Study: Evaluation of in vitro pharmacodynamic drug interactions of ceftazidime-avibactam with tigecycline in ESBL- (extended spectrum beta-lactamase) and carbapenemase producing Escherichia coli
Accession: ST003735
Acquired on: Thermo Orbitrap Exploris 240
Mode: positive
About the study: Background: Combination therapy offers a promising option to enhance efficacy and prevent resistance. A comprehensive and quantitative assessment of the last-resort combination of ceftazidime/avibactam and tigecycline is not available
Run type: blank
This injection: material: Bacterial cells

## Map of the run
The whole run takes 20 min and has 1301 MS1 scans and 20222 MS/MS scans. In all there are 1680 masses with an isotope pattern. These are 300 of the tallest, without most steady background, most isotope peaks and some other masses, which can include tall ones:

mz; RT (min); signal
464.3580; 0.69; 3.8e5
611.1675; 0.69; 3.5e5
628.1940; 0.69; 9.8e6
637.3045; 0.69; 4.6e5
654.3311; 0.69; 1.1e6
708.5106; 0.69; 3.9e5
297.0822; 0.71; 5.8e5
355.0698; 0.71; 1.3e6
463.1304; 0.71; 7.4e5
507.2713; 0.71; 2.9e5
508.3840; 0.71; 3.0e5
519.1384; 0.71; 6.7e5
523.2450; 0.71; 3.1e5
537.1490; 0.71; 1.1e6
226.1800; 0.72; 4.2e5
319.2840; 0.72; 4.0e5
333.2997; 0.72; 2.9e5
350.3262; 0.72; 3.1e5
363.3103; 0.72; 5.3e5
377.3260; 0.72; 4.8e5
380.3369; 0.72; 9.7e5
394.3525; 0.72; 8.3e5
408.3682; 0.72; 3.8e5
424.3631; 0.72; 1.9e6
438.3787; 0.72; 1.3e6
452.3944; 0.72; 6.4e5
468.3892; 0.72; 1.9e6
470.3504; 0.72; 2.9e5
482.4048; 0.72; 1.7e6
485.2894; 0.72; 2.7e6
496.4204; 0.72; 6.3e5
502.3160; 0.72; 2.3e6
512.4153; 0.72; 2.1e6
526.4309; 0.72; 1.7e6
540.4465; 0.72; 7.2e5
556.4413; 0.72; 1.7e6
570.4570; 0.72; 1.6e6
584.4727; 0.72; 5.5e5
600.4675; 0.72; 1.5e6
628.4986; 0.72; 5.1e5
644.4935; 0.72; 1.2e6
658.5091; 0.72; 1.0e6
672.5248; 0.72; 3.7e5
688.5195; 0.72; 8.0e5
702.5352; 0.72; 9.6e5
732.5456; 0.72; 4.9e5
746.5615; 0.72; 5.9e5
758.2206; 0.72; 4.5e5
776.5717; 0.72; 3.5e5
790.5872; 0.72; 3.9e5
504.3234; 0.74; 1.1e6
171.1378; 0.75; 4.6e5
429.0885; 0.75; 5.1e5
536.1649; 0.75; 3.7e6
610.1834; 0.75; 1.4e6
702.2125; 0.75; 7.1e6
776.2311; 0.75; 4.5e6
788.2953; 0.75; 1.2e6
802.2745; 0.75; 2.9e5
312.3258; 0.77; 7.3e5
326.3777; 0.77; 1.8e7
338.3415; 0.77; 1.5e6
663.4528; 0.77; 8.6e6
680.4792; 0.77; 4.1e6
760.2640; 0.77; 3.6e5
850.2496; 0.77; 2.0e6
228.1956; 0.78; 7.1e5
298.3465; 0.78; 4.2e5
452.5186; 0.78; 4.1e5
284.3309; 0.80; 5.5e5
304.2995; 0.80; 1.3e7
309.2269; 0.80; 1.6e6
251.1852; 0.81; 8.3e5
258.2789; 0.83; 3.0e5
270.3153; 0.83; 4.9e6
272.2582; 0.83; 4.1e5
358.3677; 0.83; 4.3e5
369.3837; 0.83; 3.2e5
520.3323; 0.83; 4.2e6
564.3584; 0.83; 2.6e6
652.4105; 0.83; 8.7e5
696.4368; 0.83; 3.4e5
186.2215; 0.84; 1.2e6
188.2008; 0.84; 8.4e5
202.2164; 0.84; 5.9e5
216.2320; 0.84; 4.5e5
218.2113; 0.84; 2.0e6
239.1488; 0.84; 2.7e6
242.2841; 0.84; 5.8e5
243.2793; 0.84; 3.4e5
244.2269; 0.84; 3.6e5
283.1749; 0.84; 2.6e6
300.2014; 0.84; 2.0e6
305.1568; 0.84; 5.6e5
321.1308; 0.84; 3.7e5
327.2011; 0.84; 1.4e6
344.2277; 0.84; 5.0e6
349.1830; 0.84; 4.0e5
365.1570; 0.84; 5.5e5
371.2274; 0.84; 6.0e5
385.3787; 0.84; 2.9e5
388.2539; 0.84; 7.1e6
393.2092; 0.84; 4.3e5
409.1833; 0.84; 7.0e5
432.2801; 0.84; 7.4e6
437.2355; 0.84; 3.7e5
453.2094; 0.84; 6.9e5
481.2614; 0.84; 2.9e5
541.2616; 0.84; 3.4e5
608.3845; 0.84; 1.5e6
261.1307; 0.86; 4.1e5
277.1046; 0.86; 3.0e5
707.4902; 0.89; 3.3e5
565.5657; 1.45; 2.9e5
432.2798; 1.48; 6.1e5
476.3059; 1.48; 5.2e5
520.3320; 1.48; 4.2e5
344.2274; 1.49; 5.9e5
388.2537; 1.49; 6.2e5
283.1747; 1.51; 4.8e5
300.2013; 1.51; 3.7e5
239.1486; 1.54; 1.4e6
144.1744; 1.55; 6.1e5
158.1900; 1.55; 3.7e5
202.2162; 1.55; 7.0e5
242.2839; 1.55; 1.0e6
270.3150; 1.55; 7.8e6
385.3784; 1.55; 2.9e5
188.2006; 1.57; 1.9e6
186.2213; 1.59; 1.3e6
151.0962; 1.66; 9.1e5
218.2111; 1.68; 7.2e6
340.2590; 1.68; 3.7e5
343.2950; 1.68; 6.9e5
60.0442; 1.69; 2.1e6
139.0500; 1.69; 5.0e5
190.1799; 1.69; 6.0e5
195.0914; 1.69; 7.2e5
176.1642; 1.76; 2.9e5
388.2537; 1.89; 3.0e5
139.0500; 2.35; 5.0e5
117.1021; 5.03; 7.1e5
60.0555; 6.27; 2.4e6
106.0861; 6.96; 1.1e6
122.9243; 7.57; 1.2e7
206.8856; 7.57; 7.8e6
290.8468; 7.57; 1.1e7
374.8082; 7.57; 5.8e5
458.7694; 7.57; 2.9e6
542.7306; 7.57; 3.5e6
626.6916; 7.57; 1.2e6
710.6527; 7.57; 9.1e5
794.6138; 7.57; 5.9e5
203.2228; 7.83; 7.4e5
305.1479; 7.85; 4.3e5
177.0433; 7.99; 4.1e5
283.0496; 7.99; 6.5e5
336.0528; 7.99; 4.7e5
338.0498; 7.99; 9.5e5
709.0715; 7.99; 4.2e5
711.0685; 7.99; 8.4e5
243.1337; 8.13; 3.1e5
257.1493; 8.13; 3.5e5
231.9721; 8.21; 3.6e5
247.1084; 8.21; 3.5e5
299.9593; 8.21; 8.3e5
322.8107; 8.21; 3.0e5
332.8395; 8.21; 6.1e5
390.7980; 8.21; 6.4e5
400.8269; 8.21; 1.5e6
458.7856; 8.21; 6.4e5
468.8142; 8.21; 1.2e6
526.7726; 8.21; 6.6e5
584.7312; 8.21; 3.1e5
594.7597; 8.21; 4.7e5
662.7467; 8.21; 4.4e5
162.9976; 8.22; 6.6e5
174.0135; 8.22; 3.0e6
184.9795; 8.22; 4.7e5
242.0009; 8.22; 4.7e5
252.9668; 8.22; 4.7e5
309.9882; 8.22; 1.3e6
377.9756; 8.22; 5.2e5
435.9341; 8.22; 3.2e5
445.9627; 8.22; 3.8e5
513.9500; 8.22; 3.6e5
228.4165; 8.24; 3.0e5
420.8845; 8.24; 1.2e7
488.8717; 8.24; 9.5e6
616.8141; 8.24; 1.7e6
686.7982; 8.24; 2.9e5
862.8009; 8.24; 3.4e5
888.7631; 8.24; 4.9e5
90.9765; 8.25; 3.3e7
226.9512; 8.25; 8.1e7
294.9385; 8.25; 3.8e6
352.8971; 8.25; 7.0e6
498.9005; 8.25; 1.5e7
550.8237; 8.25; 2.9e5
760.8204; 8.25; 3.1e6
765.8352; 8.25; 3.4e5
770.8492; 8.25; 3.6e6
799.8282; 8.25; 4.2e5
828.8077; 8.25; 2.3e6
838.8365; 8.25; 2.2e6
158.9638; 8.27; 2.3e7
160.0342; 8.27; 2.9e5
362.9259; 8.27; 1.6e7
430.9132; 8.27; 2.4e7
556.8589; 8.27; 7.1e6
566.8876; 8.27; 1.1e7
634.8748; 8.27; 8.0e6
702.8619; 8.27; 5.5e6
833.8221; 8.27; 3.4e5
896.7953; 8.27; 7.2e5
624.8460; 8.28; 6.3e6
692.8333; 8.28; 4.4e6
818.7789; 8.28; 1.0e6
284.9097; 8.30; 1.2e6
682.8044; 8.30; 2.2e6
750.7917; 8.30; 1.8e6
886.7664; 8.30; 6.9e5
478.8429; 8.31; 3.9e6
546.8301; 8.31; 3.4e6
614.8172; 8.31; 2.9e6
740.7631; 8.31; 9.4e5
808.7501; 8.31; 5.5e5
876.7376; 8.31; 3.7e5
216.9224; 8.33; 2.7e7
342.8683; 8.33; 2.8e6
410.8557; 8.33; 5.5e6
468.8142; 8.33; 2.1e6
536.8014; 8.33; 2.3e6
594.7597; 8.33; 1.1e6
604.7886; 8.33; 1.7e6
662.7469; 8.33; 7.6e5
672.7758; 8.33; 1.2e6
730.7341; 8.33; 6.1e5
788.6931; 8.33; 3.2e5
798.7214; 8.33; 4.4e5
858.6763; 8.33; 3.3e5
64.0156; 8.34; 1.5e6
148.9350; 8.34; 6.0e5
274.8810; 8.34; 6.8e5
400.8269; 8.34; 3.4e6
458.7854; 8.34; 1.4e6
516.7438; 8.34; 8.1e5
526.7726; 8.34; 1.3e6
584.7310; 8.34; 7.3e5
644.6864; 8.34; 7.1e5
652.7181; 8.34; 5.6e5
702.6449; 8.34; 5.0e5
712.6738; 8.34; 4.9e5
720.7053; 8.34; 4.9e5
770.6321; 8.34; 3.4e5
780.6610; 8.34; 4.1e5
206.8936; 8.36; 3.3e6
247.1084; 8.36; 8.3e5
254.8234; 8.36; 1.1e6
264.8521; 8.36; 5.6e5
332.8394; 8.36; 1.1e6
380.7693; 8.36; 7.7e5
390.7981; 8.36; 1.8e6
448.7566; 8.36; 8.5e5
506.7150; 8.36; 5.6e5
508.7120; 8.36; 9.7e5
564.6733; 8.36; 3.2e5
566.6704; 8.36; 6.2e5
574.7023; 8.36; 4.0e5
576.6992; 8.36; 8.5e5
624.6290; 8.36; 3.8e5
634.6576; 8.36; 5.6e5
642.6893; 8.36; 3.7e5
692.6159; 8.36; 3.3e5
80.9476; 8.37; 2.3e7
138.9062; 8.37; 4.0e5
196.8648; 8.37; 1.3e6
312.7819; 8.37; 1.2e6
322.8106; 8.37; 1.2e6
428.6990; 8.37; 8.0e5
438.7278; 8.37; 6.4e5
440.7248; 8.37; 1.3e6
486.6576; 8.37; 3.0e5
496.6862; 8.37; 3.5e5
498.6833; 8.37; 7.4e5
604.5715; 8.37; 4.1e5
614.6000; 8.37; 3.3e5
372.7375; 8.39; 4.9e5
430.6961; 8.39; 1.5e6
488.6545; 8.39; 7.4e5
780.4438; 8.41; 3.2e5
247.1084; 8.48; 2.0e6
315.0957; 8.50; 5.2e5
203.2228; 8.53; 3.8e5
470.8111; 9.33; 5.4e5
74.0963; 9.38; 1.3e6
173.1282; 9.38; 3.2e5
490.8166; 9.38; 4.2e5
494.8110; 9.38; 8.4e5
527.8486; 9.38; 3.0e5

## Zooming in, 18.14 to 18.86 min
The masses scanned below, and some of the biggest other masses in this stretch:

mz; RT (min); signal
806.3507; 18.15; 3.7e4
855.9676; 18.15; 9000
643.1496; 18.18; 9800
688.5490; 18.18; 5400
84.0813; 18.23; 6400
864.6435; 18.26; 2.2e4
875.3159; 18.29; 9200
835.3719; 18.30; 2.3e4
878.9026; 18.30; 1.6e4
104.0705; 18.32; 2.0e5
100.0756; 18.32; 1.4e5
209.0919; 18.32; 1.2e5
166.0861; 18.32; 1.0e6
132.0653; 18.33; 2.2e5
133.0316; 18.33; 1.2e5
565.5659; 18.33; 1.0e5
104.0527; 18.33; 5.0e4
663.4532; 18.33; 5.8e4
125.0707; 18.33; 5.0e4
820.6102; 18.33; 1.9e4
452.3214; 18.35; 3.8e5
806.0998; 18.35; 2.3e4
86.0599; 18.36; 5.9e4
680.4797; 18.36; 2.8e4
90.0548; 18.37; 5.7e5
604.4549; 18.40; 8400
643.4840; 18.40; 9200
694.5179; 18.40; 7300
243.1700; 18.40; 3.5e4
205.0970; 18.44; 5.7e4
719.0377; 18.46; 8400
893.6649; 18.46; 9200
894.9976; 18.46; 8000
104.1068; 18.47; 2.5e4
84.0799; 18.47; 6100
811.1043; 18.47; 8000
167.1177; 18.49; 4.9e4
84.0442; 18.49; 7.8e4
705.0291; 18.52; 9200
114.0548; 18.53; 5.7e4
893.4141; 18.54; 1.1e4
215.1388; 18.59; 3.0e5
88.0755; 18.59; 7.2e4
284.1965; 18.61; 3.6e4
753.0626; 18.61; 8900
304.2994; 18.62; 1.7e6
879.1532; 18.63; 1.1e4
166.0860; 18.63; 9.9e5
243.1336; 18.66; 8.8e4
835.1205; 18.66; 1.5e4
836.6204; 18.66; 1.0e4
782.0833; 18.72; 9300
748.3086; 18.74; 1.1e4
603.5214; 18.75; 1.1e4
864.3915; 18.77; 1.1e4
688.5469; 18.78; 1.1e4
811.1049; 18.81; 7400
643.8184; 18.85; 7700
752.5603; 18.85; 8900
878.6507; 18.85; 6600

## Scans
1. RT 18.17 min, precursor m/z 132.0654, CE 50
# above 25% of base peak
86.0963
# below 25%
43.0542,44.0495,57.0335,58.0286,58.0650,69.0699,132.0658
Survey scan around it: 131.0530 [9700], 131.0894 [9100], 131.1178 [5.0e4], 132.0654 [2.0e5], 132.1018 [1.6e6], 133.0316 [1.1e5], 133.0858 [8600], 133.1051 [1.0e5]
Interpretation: Composition C5H10NO3+; not identified further. Some main peaks are unassigned, so the spectrum may be mixed. The spectrum may be mixed.

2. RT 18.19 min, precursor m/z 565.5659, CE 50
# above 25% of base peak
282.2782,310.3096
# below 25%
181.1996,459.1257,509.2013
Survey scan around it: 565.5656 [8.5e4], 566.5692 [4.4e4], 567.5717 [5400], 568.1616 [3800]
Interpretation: Composition C36H73N2O2+; not identified further.

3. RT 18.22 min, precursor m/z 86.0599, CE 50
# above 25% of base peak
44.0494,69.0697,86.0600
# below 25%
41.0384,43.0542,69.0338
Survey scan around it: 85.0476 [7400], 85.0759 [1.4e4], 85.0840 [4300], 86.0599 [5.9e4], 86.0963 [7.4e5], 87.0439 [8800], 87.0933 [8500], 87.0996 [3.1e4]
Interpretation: Ion C4H8NO+, likely [M+H]+ of C4H7NO; structure open. Estimated probability 0.88. The spectrum may be mixed.
Peak formulas, by exact mass:
- 41.0384: C3H5+
- 43.0542: C3H7+
- 44.0494: C2H6N+
- 69.0338: C4H5O+
- 86.0600: C4H8NO+ (precursor)
Candidates for C4H7NO [M+H]+, with the chance of each:
- 10% pyrrolidin-3-one, O=C1CCNC1
- 3% 2-methylazetidin-3-one, CC1NCC1=O
- 87% not listed

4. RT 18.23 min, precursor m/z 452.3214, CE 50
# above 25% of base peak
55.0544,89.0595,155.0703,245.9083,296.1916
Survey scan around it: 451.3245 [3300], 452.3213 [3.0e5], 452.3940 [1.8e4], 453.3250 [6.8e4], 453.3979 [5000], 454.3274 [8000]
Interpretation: [M+NH4]+ of C22H42O8; best candidate, uncertain: Bis[2-(2-butoxyethoxy)ethyl] hexandioate, CCCCOCCOCCOC(=O)CCCCC(=O)OCCOCCOCCCC. This scan alone may not settle the call. Estimated probability 0.68.
Peak formulas, by exact mass:
- 55.0544: C4H7+
- 89.0595: C4H9O2+
- 155.0703: C8H11O3+
Candidates for C22H42O8 [M+NH4]+, with the chance of each:
- 68% Bis[2-(2-butoxyethoxy)ethyl] hexandioate, CCCCOCCOCCOC(=O)CCCCC(=O)OCCOCCOCCCC
- 4% bis[2-[2-(2-methylpropoxy)ethoxy]ethyl] hexanedioate, CC(C)COCCOCCOC(=O)CCCCC(=O)OCCOCCOCC(C)C
- 28% not listed

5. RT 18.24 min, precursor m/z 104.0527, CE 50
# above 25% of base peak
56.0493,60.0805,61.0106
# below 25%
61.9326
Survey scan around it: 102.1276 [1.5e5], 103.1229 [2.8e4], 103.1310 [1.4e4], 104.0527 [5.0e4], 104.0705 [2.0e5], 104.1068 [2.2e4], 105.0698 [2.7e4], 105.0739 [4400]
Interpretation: Ion C4H10NS+, likely [M+H]+ of C4H9NS; structure open. Estimated probability 0.92.
Peak formulas, by exact mass:
- 56.0493: C3H6N+
- 60.0805: C3H10N+
- 61.0106: C2H5S+
Candidates for C4H9NS [M+H]+, with the chance of each:
- 17% CSCCC=N (in silico)
- 10% 1-(methylsulfanylmethyl)aziridine, CSCN1CC1
- 5% N-(methylsulfanylmethyl)ethenamine, C=CNCSC
- 68% not listed

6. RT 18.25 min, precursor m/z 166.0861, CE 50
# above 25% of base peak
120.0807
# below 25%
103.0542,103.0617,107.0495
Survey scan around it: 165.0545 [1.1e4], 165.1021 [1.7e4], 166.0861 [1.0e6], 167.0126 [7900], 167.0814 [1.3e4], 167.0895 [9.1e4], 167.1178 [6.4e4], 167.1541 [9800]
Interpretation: [M+H]+ of C9H11NO2: Phenylalanine, NC(Cc1ccccc1)C(=O)O. Estimated probability 0.94. Class: Carboxylic acids and derivatives.
Peak formulas, by exact mass:
- 103.0542: C8H7+
- 120.0807: C8H10N+ phenylalanine immonium
Candidates for C9H11NO2 [M+H]+, with the chance of each:
- 94% Phenylalanine, NC(Cc1ccccc1)C(=O)O
- 6% not listed

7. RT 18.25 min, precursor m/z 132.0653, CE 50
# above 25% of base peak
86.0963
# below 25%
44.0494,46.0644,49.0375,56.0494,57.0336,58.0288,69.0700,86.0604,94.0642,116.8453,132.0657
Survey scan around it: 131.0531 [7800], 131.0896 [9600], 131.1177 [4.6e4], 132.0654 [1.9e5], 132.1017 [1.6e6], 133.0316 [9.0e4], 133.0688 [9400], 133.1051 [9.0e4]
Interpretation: Composition C5H10NO3+; not identified further. Some main peaks are unassigned, so the spectrum may be mixed. The spectrum may be mixed.

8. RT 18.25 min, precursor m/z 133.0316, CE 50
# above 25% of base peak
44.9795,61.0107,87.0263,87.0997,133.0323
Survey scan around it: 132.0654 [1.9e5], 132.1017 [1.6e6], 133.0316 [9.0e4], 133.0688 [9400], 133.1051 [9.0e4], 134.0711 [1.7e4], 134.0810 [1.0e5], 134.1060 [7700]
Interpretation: Ion C5H9O2S+, likely [M+H]+ of C5H8O2S; structure open. Estimated probability 0.71. The spectrum may be mixed.
Peak formulas, by exact mass:
- 44.9795: CHS+
- 61.0107: C2H5S+
- 87.0263: C4H7S+
- 133.0323: C5H9O2S+ (precursor)
Candidates for C5H8O2S [M+H]+, with the chance of each:
- 19% 3-methylsulfanyloxolan-2-one, CSC1CCOC1=O
- 81% not listed

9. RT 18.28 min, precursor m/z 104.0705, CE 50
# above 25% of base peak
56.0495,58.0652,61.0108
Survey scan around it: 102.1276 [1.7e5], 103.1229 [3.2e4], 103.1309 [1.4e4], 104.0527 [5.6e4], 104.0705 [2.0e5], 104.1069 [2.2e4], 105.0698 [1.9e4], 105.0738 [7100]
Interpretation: Ion C4H10NO2+, likely [M+H]+ of C4H9NO2; structure open. Estimated probability 0.85.
Peak formulas, by exact mass:
- 56.0495: C3H6N+
- 58.0652: C3H8N+
Candidates for C4H9NO2 [M+H]+, with the chance of each:
- 11% (3-aminooxetan-3-yl)methanol, NC1(CO)COC1
- 89% not listed

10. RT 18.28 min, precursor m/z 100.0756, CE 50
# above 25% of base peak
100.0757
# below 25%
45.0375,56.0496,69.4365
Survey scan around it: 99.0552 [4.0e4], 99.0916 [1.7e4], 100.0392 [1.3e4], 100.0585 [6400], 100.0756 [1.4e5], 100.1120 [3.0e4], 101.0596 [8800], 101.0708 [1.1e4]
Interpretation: Ion C5H10NO+, likely [M+H]+ of C5H9NO; structure open. This scan alone may not settle the call. Estimated probability 0.79.
Peak formulas, by exact mass:
- 56.0496: C3H6N+
- 100.0757: C5H10NO+ (precursor)

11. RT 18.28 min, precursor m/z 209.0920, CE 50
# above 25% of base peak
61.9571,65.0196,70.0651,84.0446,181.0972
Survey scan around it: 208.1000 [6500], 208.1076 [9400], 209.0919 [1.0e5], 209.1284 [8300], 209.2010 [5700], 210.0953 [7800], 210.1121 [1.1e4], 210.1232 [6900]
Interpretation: Tentative composition C10H13N2O3+. Estimated probability 0.72.
Peak formulas, by exact mass:
- 70.0651: C4H8N+
- 84.0446: C4H6NO+
- 181.0972: C9H13N2O2+

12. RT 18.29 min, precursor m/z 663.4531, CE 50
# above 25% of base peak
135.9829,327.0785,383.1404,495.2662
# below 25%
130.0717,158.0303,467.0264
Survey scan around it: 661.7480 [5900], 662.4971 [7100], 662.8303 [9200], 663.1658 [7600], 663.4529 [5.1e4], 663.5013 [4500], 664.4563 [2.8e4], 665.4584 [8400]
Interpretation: Composition C42H64O4P+; not identified further. Estimated probability 0.94.
Peak formulas, by exact mass:
- 327.0785: C18H16O4P+
- 383.1404: C22H24O4P+
- 495.2662: C30H40O4P+

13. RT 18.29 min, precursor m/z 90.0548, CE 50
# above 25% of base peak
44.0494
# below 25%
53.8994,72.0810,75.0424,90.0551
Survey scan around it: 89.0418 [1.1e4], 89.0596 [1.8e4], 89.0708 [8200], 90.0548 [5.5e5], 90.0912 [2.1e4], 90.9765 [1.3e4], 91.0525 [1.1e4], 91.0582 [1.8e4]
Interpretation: Ion C3H8NO2+, likely [M+H]+ of C3H7NO2; structure open. Estimated probability 0.73.
Peak formulas, by exact mass:
- 44.0494: C2H6N+
- 90.0551: C3H8NO2+ (precursor)
Candidates for C3H7NO2 [M+H]+, with the chance of each:
- 26% Sarcosine, CNCC(=O)O
- 74% not listed

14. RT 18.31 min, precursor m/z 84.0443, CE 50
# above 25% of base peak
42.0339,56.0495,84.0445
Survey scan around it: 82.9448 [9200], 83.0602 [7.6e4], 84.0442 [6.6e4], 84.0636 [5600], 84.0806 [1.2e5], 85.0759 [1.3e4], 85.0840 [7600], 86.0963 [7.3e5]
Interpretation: Composition C4H6NO+; not identified further. Estimated probability 1.00.
Peak formulas, by exact mass:
- 42.0339: C2H4N+
- 56.0495: C3H6N+
- 84.0445: C4H6NO+ (precursor)

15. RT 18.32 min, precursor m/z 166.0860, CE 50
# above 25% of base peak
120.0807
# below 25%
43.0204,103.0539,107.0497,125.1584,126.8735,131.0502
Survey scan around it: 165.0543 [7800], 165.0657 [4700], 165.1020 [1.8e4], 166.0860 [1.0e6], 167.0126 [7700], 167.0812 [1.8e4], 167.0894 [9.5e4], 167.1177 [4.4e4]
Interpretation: [M+H]+ of C9H11NO2: Phenylalanine, NC(Cc1ccccc1)C(=O)O. Estimated probability 0.94. Class: Carboxylic acids and derivatives.
Peak formulas, by exact mass:
- 103.0539: C8H7+
- 120.0807: C8H10N+ phenylalanine immonium
Candidates for C9H11NO2 [M+H]+, with the chance of each:
- 94% Phenylalanine, NC(Cc1ccccc1)C(=O)O
- 6% not listed

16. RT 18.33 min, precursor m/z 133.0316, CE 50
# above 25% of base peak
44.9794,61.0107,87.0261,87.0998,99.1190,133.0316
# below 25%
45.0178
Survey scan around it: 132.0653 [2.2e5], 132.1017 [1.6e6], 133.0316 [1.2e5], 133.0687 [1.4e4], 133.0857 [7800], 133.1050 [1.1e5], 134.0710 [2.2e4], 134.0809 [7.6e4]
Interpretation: Composition C5H9O2S+; not identified further. Estimated probability 1.00.
Peak formulas, by exact mass:
- 44.9794: CHS+
- 61.0107: C2H5S+
- 87.0261: C4H7S+
- 133.0316: C5H9O2S+ (precursor)
Candidates for C5H8O2S [M+H]+, with the chance of each:
- 18% 3-methylsulfanyloxolan-2-one, CSC1CCOC1=O
- 82% not listed

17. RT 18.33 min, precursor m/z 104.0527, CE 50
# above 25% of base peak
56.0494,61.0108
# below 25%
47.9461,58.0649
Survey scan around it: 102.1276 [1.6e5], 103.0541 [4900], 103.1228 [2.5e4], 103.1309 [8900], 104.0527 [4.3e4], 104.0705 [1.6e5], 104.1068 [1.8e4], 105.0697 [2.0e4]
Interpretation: Ion C4H10NS+, likely [M+H]+ of C4H9NS; structure open. Estimated probability 0.93.
Peak formulas, by exact mass:
- 56.0494: C3H6N+
- 58.0649: C3H8N+
- 61.0108: C2H5S+
Candidates for C4H9NS [M+H]+, with the chance of each:
- 17% CSCCC=N (in silico)
- 10% 1-(methylsulfanylmethyl)aziridine, CSCN1CC1
- 5% N-(methylsulfanylmethyl)ethenamine, C=CNCSC
- 68% not listed

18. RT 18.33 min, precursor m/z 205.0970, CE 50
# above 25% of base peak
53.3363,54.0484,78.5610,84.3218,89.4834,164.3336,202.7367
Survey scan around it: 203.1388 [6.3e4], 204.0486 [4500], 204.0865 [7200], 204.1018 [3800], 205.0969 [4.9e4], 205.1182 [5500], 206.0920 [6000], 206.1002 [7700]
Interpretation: Tentative composition C11H13N2O2+. This scan alone may not settle the call. Some main peaks are unassigned, so the spectrum may be mixed.

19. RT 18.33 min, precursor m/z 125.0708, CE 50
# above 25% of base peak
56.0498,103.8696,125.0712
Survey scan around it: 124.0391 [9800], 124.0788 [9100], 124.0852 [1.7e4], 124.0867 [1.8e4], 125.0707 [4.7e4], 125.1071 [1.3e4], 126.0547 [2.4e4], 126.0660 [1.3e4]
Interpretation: Composition C6H9N2O+; not identified further. Another ion of the same compound would help confirm this. Estimated probability 0.98.
Peak formulas, by exact mass:
- 56.0498: C3H6N+
- 125.0712: C6H9N2O+ (precursor)

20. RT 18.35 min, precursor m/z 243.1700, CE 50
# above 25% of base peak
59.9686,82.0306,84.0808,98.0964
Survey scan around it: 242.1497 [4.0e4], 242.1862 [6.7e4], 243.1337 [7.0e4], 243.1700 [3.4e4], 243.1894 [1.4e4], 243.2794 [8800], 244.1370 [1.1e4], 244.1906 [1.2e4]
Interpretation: Composition C12H23N2O3+; not identified further. Estimated probability 0.94. Class: Carboxylic acids and derivatives.
Peak formulas, by exact mass:
- 84.0808: C5H10N+
- 98.0964: C6H12N+

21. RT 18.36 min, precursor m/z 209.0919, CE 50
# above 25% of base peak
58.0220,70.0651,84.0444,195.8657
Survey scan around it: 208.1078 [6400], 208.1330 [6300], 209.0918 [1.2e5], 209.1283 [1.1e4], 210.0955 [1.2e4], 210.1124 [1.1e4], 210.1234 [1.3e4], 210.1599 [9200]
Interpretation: Composition C10H13N2O3+; not identified further. Estimated probability 0.91.
Peak formulas, by exact mass:
- 70.0651: C4H8N+
- 84.0444: C4H6NO+

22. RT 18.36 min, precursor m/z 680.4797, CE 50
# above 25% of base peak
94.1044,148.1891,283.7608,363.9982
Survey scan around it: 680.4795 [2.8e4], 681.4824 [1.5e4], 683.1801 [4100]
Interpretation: Composition C42H67NO4P+; not identified further. Another ion of the same compound would help confirm this. Some main peaks are unassigned, so the spectrum may be mixed.

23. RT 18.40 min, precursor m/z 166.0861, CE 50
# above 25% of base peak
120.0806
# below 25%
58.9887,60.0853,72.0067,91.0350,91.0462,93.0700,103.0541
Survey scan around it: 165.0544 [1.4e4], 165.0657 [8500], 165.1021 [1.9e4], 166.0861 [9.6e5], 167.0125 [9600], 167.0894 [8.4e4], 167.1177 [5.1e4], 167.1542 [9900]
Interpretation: [M+H]+ of C9H11NO2: Phenylalanine, NC(Cc1ccccc1)C(=O)O. Estimated probability 0.93. Class: Carboxylic acids and derivatives.
Peak formulas, by exact mass:
- 93.0700: C7H9+
- 103.0541: C8H7+
- 120.0806: C8H10N+ phenylalanine immonium
Candidates for C9H11NO2 [M+H]+, with the chance of each:
- 93% Phenylalanine, NC(Cc1ccccc1)C(=O)O
- 7% not listed

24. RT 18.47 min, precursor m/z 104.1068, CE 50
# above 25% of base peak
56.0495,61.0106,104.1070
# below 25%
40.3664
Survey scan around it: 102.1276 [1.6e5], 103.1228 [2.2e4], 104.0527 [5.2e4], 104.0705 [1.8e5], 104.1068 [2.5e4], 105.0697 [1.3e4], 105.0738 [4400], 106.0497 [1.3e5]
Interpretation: Composition C5H14NO+; not identified further. The spectrum may be mixed.

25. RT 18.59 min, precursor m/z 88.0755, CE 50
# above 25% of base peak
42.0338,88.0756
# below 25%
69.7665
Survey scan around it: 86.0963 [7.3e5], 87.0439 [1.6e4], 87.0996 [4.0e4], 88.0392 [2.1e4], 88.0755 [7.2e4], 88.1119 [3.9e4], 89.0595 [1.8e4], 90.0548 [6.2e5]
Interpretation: Composition C4H10NO+; not identified further. Another ion of the same compound would help confirm this. Estimated probability 0.96.
Peak formulas, by exact mass:
- 42.0338: C2H4N+
- 88.0756: C4H10NO+ (precursor)

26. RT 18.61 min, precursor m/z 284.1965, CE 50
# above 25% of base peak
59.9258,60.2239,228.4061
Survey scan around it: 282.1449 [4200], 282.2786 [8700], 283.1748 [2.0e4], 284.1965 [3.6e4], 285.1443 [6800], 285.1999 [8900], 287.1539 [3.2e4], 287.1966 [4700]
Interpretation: Tentative composition C14H26N3O3+. Another ion of the same compound would help confirm this. Some main peaks are unassigned, so the spectrum may be mixed.

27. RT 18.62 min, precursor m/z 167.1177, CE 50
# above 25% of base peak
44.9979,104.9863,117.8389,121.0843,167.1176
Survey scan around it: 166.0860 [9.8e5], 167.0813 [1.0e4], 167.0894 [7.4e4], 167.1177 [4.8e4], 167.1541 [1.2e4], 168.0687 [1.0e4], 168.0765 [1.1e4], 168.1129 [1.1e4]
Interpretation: Composition C9H15N2O+; not identified further. May be an in-source fragment. Some main peaks are unassigned, so the spectrum may be mixed. The spectrum may be mixed.

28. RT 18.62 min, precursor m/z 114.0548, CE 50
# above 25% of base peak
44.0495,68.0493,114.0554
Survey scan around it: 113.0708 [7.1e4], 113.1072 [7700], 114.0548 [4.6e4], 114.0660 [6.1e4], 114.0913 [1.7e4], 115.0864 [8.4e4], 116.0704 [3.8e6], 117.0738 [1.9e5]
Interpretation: Composition C5H8NO2+; not identified further. Estimated probability 0.99.
Peak formulas, by exact mass:
- 44.0495: C2H6N+
- 68.0493: C4H6N+
- 114.0554: C5H8NO2+ (precursor)

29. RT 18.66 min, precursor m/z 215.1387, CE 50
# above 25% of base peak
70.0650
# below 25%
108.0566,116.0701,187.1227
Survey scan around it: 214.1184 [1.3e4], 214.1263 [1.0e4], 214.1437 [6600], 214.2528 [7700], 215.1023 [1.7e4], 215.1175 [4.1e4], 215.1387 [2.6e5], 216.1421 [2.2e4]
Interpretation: Ion C10H19N2O3+, likely [M+H]+ of C10H18N2O3; structure open. Estimated probability 0.99. Class: Carboxylic acids and derivatives.
Peak formulas, by exact mass:
- 70.0650: C4H8N+
- 116.0701: C5H10NO2+
Candidates for C10H18N2O3 [M+H]+, with the chance of each:
- 12% H-Pro-Val-OH, CC(C)C(NC(=O)C1CCCN1)C(=O)O
- 88% not listed

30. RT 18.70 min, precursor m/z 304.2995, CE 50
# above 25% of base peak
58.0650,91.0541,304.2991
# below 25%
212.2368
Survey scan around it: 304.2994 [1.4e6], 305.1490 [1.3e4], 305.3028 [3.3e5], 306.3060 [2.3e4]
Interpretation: Composition C21H38N+; not identified further. Estimated probability 1.00. Class: Benzene and substituted derivatives.
Peak formulas, by exact mass:
- 58.0650: C3H8N+
- 91.0541: C7H7+
- 212.2368: C14H30N+
- 304.2991: C21H38N+ (precursor)

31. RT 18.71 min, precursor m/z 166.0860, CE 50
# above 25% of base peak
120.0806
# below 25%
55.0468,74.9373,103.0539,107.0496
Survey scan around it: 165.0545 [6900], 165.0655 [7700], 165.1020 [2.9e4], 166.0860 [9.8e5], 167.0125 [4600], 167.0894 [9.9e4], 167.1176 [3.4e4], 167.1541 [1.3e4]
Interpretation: [M+H]+ of C9H11NO2: Phenylalanine, NC(Cc1ccccc1)C(=O)O. Estimated probability 0.94. Class: Carboxylic acids and derivatives.
Peak formulas, by exact mass:
- 103.0539: C8H7+
- 120.0806: C8H10N+ phenylalanine immonium
Candidates for C9H11NO2 [M+H]+, with the chance of each:
- 94% Phenylalanine, NC(Cc1ccccc1)C(=O)O
- 6% not listed

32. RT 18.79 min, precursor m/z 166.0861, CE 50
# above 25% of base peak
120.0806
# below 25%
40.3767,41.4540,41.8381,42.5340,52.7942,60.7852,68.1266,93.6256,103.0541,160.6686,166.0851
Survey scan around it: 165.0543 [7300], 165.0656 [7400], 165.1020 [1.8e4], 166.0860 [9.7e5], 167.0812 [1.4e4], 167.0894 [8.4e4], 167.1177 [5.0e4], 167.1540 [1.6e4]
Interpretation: Likely Phenylalanine, NC(Cc1ccccc1)C(=O)O (C9H11NO2, [M+H]+). Estimated probability 0.89. Class: Carboxylic acids and derivatives. This scan alone may not settle the call.
Peak formulas, by exact mass:
- 103.0541: C8H7+
- 120.0806: C8H10N+ phenylalanine immonium
- 166.0851: C9H12NO2+ (precursor)
Candidates for C9H11NO2 [M+H]+, with the chance of each:
- 89% Phenylalanine, NC(Cc1ccccc1)C(=O)O
- 11% not listed

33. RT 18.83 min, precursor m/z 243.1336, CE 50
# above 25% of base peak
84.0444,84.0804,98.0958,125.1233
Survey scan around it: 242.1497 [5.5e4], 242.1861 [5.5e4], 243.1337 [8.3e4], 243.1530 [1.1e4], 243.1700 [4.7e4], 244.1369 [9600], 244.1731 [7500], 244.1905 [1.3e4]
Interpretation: Composition C11H19N2O4+; not identified further. Estimated probability 0.95. Class: Carboxylic acids and derivatives.
Peak formulas, by exact mass:
- 84.0444: C4H6NO+
- 84.0804: C5H10N+
- 98.0958: C6H12N+

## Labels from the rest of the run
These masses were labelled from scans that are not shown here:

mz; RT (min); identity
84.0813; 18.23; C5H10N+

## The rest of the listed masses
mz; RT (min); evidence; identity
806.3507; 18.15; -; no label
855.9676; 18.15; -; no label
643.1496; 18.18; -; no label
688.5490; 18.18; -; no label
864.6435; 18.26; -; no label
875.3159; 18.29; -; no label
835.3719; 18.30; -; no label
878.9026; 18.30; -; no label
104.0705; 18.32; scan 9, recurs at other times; probably C4H9NO2 [M+H]+ (perhaps background, or a peak's tail)
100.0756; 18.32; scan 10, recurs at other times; probably C5H9NO [M+H]+ (perhaps background, or a peak's tail)
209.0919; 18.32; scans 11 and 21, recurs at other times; tentatively C10H13N2O3+ (perhaps background, or a peak's tail)
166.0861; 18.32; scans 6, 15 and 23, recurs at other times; Phenylalanine, C9H11NO2 [M+H]+ (perhaps background, or a peak's tail)
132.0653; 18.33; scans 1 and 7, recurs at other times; probably C5H10NO3+ (the spectrum may be mixed) (perhaps background, or a peak's tail)
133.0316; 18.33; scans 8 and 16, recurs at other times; probably C5H8O2S [M+H]+ (the spectrum may be mixed) (perhaps background, or a peak's tail)
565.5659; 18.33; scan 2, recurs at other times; probably C36H73N2O2+ (perhaps background, or a peak's tail)
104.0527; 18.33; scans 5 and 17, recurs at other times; probably C4H9NS [M+H]+ (perhaps background, or a peak's tail)
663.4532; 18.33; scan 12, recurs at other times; C42H64O4P+ (perhaps background, or a peak's tail)
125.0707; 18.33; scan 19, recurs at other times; probably C6H9N2O+ (perhaps background, or a peak's tail)
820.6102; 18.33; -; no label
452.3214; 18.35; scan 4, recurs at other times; tentatively Bis[2-(2-butoxyethoxy)ethyl] hexandioate, C22H42O8 [M+NH4]+, usually a lab contaminant (perhaps background, or a peak's tail)
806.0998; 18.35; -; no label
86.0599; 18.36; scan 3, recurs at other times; probably C4H7NO [M+H]+ (the spectrum may be mixed) (perhaps background, or a peak's tail)
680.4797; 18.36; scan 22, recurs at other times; probably C42H67NO4P+ (the spectrum may be mixed) (perhaps background, or a peak's tail)
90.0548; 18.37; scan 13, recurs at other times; probably C3H7NO2 [M+H]+ (perhaps background, or a peak's tail)
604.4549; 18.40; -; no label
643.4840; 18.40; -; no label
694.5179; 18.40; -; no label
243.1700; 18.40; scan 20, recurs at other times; C12H23N2O3+ (perhaps background, or a peak's tail)
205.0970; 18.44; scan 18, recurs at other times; tentatively C11H13N2O2+ (the spectrum may be mixed) (perhaps background, or a peak's tail)
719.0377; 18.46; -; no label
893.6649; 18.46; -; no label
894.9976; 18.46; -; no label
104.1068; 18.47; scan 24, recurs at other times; probably C5H14NO+ (the spectrum may be mixed) (perhaps background, or a peak's tail)
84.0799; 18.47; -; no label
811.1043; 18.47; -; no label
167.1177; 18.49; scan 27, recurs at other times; probably C9H15N2O+ (the spectrum may be mixed) (perhaps background, or a peak's tail)
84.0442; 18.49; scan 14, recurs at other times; C4H6NO+ (perhaps background, or a peak's tail)
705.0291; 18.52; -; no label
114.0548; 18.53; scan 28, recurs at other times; C5H8NO2+ (perhaps background, or a peak's tail)
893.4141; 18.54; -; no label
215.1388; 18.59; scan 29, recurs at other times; probably C10H18N2O3 [M+H]+ (perhaps background, or a peak's tail)
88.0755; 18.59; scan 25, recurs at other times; probably C4H10NO+ (perhaps background, or a peak's tail)
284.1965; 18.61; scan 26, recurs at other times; tentatively C14H26N3O3+ (the spectrum may be mixed) (perhaps background, or a peak's tail)
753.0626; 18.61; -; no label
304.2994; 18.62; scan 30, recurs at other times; C21H38N+ (perhaps background, or a peak's tail)
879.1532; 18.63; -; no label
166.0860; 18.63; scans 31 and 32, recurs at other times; Phenylalanine, C9H11NO2 [M+H]+ (perhaps background, or a peak's tail)
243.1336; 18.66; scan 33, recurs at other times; C11H19N2O4+ (perhaps background, or a peak's tail)
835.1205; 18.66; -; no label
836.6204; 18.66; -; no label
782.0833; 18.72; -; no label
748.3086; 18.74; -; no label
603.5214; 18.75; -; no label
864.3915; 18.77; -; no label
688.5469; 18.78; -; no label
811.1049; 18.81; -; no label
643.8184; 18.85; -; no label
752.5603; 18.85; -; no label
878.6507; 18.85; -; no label